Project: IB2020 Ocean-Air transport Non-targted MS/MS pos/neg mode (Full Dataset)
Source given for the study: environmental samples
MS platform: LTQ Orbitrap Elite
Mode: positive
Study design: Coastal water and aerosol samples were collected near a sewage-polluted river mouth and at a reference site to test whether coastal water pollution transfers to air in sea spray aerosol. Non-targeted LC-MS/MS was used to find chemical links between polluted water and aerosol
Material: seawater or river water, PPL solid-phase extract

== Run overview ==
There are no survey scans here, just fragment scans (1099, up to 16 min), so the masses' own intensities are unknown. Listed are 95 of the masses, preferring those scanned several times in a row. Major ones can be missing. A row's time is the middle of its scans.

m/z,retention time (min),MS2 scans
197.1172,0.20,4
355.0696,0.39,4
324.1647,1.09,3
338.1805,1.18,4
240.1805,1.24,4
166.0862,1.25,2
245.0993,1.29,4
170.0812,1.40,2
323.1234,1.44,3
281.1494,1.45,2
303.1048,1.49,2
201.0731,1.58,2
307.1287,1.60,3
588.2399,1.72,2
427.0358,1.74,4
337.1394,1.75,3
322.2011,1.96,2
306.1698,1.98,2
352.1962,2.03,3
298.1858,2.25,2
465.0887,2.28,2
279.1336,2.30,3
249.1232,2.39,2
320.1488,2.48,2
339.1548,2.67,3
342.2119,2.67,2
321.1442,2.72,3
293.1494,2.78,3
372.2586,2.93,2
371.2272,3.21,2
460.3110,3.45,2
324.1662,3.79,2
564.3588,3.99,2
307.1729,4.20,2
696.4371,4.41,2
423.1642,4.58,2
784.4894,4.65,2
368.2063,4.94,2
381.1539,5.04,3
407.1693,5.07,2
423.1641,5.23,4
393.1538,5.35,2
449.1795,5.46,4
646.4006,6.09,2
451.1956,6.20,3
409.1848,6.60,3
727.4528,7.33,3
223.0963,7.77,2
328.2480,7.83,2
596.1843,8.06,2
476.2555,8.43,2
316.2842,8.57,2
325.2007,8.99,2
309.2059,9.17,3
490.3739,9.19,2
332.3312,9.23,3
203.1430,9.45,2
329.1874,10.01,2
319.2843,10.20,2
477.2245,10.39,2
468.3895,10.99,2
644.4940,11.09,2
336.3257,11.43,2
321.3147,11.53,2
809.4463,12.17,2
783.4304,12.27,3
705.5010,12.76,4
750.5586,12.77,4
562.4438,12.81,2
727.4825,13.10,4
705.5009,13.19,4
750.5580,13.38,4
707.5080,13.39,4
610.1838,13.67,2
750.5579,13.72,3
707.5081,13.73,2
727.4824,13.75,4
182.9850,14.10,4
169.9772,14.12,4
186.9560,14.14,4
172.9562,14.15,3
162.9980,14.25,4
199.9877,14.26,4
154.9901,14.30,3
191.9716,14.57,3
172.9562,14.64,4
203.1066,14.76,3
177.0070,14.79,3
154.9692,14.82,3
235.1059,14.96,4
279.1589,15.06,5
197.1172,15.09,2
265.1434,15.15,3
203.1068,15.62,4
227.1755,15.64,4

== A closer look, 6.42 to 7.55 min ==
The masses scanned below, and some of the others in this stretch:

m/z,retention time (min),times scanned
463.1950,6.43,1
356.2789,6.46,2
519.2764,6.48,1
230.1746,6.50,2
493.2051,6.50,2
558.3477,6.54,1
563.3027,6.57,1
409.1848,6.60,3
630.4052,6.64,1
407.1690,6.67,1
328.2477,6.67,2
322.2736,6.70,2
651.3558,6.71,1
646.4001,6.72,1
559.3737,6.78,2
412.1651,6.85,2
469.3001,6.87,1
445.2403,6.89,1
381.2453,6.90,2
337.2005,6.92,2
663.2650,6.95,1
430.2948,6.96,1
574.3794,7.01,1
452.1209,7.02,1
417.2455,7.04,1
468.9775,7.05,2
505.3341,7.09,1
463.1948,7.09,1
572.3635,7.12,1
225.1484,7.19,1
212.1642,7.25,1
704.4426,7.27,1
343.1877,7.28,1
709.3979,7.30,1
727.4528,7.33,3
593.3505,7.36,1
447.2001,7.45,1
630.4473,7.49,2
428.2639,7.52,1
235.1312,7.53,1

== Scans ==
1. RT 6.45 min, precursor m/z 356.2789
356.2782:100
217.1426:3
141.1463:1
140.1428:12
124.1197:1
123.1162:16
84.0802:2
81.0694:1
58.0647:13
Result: The ion is C20H38NO4+. Estimated probability 1.00. Likely class: Fatty Acyls.
Annotated peaks: 58.0647 C3H8N+; 81.0694 C6H9+; 84.0802 C5H10N+; 123.1162 C9H15+; 140.1428 C9H18N+; 217.1426 C11H21O4+ loss of C9H17N; 356.2782 C20H38NO4+ (precursor)

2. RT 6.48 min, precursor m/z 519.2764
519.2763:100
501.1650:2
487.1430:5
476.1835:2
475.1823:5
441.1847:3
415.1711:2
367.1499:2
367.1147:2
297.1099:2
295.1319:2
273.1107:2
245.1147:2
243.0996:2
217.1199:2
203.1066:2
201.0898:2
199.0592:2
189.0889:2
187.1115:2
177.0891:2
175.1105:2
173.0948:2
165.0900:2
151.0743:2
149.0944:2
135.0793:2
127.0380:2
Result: Ion formula probably C23H44NaO11+. Another ion of the same compound would help confirm this.

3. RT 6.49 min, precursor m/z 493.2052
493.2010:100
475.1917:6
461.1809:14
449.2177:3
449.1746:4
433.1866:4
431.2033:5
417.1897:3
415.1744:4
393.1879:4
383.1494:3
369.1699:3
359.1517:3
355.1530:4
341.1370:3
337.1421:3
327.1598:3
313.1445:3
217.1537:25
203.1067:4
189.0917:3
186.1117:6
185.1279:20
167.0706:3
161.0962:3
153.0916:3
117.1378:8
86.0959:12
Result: Mass differences fit H2O to 475.1917. By mass alone: 117.1378 C6H17N2+, 86.0959 C5H12N+. Often a marker: 86.0959 (leucine or isoleucine immonium); isomers are possible.

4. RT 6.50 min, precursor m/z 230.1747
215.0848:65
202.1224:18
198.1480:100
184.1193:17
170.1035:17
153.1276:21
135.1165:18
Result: The ion is C12H24NO3+. This scan alone may not settle the call. Estimated probability 0.96.
Annotated peaks: 135.1165 C10H15+; 153.1276 C10H17O+ loss of C2H7NO2; 198.1480 C11H20NO2+ loss of CH4O

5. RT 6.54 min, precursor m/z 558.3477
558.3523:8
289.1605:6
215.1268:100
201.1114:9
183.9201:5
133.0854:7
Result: Ion C25H52NO12+, likely [M+NH4]+ of C25H48O12; structure open. Estimated probability 0.90.
Annotated peaks: 133.0854 C6H13O3+; 201.1114 C10H17O4+; 215.1268 C11H19O4+; 558.3523 C25H52NO12+ (precursor)
Structure candidates for C25H48O12 [M+NH4]+, most likely first: O=C(O)CCCCCCCC(=O)OCCOCCOCCOCCOCCOCCOCCOCCO (in silico): 0.06; CC=C(C)C(=O)OCCOCCOCCOCCOCCOCCOCCOCCOCCOCCO: 0.04; none of these: 0.90

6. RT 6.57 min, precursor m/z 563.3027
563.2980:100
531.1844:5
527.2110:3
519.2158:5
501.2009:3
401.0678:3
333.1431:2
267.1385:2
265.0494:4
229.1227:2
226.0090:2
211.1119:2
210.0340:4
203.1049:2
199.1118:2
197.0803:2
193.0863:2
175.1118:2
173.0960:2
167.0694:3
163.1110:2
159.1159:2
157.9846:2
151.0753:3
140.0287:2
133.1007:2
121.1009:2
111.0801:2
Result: Comes out with scan 5, and the two masses fit one molecule, C25H48O12, as [M+NH4]+ there and [M+Na]+ here. That would make the ion C25H48NaO12+.

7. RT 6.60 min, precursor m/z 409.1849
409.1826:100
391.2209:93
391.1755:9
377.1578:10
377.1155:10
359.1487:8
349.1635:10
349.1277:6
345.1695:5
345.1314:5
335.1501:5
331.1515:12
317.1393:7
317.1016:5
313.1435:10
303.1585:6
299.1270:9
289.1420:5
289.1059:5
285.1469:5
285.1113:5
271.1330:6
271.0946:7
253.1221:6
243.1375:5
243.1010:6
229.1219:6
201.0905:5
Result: Ion formula probably C21H29O8+.

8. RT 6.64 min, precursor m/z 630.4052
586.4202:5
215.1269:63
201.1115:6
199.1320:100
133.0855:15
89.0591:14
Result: Ion C29H60NO13+, likely [M+NH4]+ of C29H56O13; structure open. Estimated probability 0.83.
Annotated peaks: 89.0591 C4H9O2+; 133.0855 C6H13O3+; 199.1320 C11H19O3+; 201.1115 C10H17O4+; 215.1269 C11H19O4+

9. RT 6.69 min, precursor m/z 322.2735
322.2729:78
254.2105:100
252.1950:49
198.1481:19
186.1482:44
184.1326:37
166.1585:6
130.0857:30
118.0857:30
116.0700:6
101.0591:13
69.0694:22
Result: Ion C20H36NO2+, likely [M+H]+ of C20H35NO2; structure open. Estimated probability 0.88.
Annotated peaks: 69.0694 C5H9+; 101.0591 C5H9O2+; 116.0700 C5H10NO2+; 118.0857 C5H12NO2+; 130.0857 C6H12NO2+ loss of C14H24; 166.1585 C11H20N+ loss of C9H16O2; 184.1326 C10H18NO2+ loss of C10H18; 186.1482 C10H20NO2+ loss of C10H16; 198.1481 C11H20NO2+ loss of C9H16; 252.1950 C15H26NO2+ loss of C5H10; 254.2105 C15H28NO2+ loss of C5H8; 322.2729 C20H36NO2+ (precursor)

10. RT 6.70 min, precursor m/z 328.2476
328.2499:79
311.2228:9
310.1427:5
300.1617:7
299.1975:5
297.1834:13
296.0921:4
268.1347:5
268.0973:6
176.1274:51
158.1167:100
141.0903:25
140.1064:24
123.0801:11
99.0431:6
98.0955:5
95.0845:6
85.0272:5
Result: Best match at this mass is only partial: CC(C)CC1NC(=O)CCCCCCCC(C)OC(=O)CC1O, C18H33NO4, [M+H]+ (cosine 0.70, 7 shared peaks). Candidate ion formulas, none certain: C18H34NO4+ 0.94. If right, neutral C18H33NO4, [M+H]+. Under C18H34NO4+: assigned ions: 176.1274 C8H18NO3+, 158.1167 C8H16NO2+, 141.0903 C8H13O2+, 140.1064 C8H14NO+, 123.0801 C8H11O+, 99.0431 C5H7O2+, 98.0955 C6H12N+, 95.0845 C7H11+, 85.0272 C4H5O2+.

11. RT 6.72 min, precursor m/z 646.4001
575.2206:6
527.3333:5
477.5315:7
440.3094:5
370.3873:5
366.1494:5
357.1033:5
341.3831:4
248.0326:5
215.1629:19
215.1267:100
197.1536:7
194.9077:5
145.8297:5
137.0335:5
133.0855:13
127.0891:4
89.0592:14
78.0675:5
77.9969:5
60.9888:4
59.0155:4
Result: Ion formula probably C29H60NO14+. Another ion of the same compound would help confirm this. Estimated probability 0.85.
Annotated peaks: 89.0592 C4H9O2+; 133.0855 C6H13O3+; 197.1536 C12H21O2+; 215.1267 C11H19O4+; 215.1629 C12H23O3+

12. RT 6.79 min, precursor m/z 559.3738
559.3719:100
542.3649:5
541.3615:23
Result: Ion formula probably C32H51N2O6+. Estimated probability 0.57.
Annotated peaks: 541.3615 C32H49N2O5+ loss of H2O; 559.3719 C32H51N2O6+ (precursor)
Structure candidates for C32H50N2O6 [M+H]+, most likely first: CC1CC(C)CC(C)C(O)C(C#N)=CC=CCC(C2CCCC2C(=O)N2CCOCC2)OC(=O)CC(O)C(C)C1: 0.12; CC1(C)CC(C(CC(=O)O)NC(=O)CON=C2C=C3CCC4C(CCC5(C)C4CCC5(C)O)C3(C)CC2)CCO1: 0.04; none of these: 0.84

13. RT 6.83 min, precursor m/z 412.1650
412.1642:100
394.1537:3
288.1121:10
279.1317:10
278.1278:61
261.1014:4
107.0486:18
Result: C25H21N3O3, seen as [M+H]+. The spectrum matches Coelenteramide, OC(Cc1ccc(O)cc1)=Nc1ncc(-c2ccc(O)cc2)nc1Cc1ccccc1 (MSI level 2). Regioisomers cannot be ruled out by MS2. (Benzenoids / Benzene and substituted derivatives).
Annotated peaks: 107.0486 C7H7O+ hydroxybenzyl; 261.1014 C17H13N2O+ from *c1ncc(-c2ccc(O)cc2)nc1Cc1ccccc1; 278.1278 C17H16N3O+ loss of C8H6O2; 288.1121 C18H14N3O+ loss of C7H8O2; 394.1537 C25H20N3O2+ loss of H2O; 412.1642 C25H22N3O3+ (precursor)

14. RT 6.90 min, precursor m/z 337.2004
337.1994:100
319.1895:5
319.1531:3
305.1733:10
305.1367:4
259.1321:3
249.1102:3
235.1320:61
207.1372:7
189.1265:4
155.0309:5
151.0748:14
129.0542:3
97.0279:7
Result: The ion is C19H29O5+. Estimated probability 1.00.
Annotated peaks: 97.0279 C5H5O2+; 129.0542 C6H9O3+; 151.0748 C9H11O2+ loss of C10H18O3; 189.1265 C13H17O+ loss of C6H12O4; 207.1372 C13H19O2+ loss of C6H10O3; 235.1320 C14H19O3+ loss of C5H10O2; 249.1102 C14H17O4+ loss of C5H12O; 259.1321 C16H19O3+; 305.1733 C18H25O4+ loss of CH4O; 319.1895 C19H27O4+ loss of H2O; 337.1994 C19H29O5+ (precursor)

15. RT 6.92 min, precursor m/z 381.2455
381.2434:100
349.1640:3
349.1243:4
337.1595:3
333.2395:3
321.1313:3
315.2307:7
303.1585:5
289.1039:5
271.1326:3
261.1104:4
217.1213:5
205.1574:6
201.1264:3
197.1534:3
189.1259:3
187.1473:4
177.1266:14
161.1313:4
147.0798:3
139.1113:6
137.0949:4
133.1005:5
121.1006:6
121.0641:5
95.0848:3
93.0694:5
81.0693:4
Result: Candidate ion formulas, none certain: C22H37O3S+ 0.26. By mass alone: 161.1313 C12H17+, 139.1113 C9H15O+, 137.0949 C9H13O+, 133.1005 C10H13+, 121.1006 C9H13+, 121.0641 C8H9O+, 95.0848 C7H11+, 93.0694 C7H9+, 81.0693 C6H9+.

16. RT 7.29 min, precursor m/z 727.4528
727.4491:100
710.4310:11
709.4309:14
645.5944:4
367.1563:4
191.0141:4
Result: Ion formula probably C41H63N2O9+. This scan alone may not settle the call.

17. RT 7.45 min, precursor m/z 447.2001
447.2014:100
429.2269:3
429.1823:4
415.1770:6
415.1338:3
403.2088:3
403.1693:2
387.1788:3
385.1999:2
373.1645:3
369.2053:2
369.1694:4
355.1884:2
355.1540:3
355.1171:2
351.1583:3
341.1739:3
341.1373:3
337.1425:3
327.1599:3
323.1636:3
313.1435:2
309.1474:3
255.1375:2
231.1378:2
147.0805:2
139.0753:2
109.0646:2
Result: Ion formula probably C24H31O8+. This spectrum alone may not be enough to confirm it. Estimated probability 0.58.
Annotated peaks: 109.0646 C7H9O+; 139.0753 C8H11O2+; 147.0805 C10H11O+; 231.1378 C15H19O2+; 255.1375 C17H19O2+ loss of C7H12O6; 309.1474 C20H21O3+ loss of C4H10O5; 323.1636 C21H23O3+ loss of C3H8O5; 337.1425 C21H21O4+; 341.1373 C20H21O5+ loss of C4H10O3; 341.1739 C21H25O4+ loss of C3H6O4; 351.1583 C22H23O4+; 355.1884 C22H27O4+ loss of C2H4O4; 369.2053 C23H29O4+ loss of CH2O4; 385.1999 C23H29O5+ loss of CH2O3; 387.1788 C22H27O6+ loss of C2H4O2; 403.2088 C23H31O6+ loss of CO2; 447.2014 C24H31O8+ (precursor)

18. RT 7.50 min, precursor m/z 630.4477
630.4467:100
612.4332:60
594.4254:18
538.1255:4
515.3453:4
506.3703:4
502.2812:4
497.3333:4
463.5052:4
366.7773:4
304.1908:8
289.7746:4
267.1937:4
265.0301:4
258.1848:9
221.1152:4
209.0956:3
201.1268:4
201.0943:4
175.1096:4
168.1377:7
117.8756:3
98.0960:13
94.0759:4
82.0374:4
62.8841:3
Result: Ion formula probably C36H60N3O6+. Estimated probability 0.83.
Annotated peaks: 98.0960 C6H12N+; 168.1377 C10H18NO+; 201.1268 C14H17O+; 209.0956 C15H13O+; 221.1152 C13H17O3+; 258.1848 C17H24NO+; 267.1937 C16H27O3+; 515.3453 C30H47N2O5+ loss of C6H13NO; 594.4254 C36H56N3O4+ loss of 2 H2O; 612.4332 C36H58N3O5+ loss of H2O; 630.4467 C36H60N3O6+ (precursor)
Structure candidates for C36H59N3O6 [M+H]+, most likely first: CCC1C=CCCC2(CC3CCC4C(C(=O)OCCCCCCCCCCCCCC(=O)[O-])C5(CCCC(C)O5)NC(=[N+]34)N2)O1: 0.15; none of these: 0.85

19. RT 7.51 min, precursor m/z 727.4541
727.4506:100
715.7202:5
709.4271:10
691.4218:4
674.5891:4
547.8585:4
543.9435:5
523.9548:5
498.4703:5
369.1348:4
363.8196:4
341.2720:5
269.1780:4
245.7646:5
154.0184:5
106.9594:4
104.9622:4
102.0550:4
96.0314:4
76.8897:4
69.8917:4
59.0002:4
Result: Ion formula probably C41H63N2O9+. This scan alone may not settle the call.

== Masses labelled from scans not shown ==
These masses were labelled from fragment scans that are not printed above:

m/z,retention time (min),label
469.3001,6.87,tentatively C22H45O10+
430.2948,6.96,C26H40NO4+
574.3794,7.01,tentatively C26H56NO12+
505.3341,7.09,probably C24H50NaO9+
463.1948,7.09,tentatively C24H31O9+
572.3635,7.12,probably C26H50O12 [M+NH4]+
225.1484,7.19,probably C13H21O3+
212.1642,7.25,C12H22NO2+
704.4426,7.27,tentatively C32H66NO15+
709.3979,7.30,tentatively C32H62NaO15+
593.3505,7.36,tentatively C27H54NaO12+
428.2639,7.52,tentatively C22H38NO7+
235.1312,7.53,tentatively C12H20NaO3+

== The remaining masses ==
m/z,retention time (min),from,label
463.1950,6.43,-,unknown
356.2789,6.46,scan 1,C20H38NO4+
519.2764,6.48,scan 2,tentatively C23H44NaO11+
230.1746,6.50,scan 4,probably C12H24NO3+
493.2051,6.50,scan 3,unknown
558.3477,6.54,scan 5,"probably C25H48O12 [M+NH4]+, in a PEG-type series, so probably a contaminant"
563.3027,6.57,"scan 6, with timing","probably [M+Na]+ of the molecule that gives 558.3477 (C25H48O12), in a PEG-type series, so probably a contaminant"
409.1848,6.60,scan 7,tentatively C21H29O8+
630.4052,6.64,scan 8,probably C29H56O13 [M+NH4]+
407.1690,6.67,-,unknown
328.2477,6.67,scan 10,unknown
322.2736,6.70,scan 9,probably C20H35NO2 [M+H]+
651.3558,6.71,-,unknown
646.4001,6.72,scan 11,tentatively C29H60NO14+
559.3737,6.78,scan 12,tentatively C32H51N2O6+
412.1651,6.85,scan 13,"putatively Coelenteramide, C25H21N3O3 [M+H]+"
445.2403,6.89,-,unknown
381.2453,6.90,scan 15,unknown
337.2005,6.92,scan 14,C19H29O5+
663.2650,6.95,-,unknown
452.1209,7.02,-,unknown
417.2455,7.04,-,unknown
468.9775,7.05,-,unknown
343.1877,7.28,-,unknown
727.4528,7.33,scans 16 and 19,tentatively C41H63N2O9+
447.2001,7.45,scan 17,tentatively C24H31O8+
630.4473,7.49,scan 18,tentatively C36H60N3O6+

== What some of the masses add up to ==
- At 6.54 min, 2 masses probably come from one molecule, C25H48O12, in a PEG-type series, so probably a contaminant: 558.3477 [M+NH4]+ and 563.3027 [M+Na]+.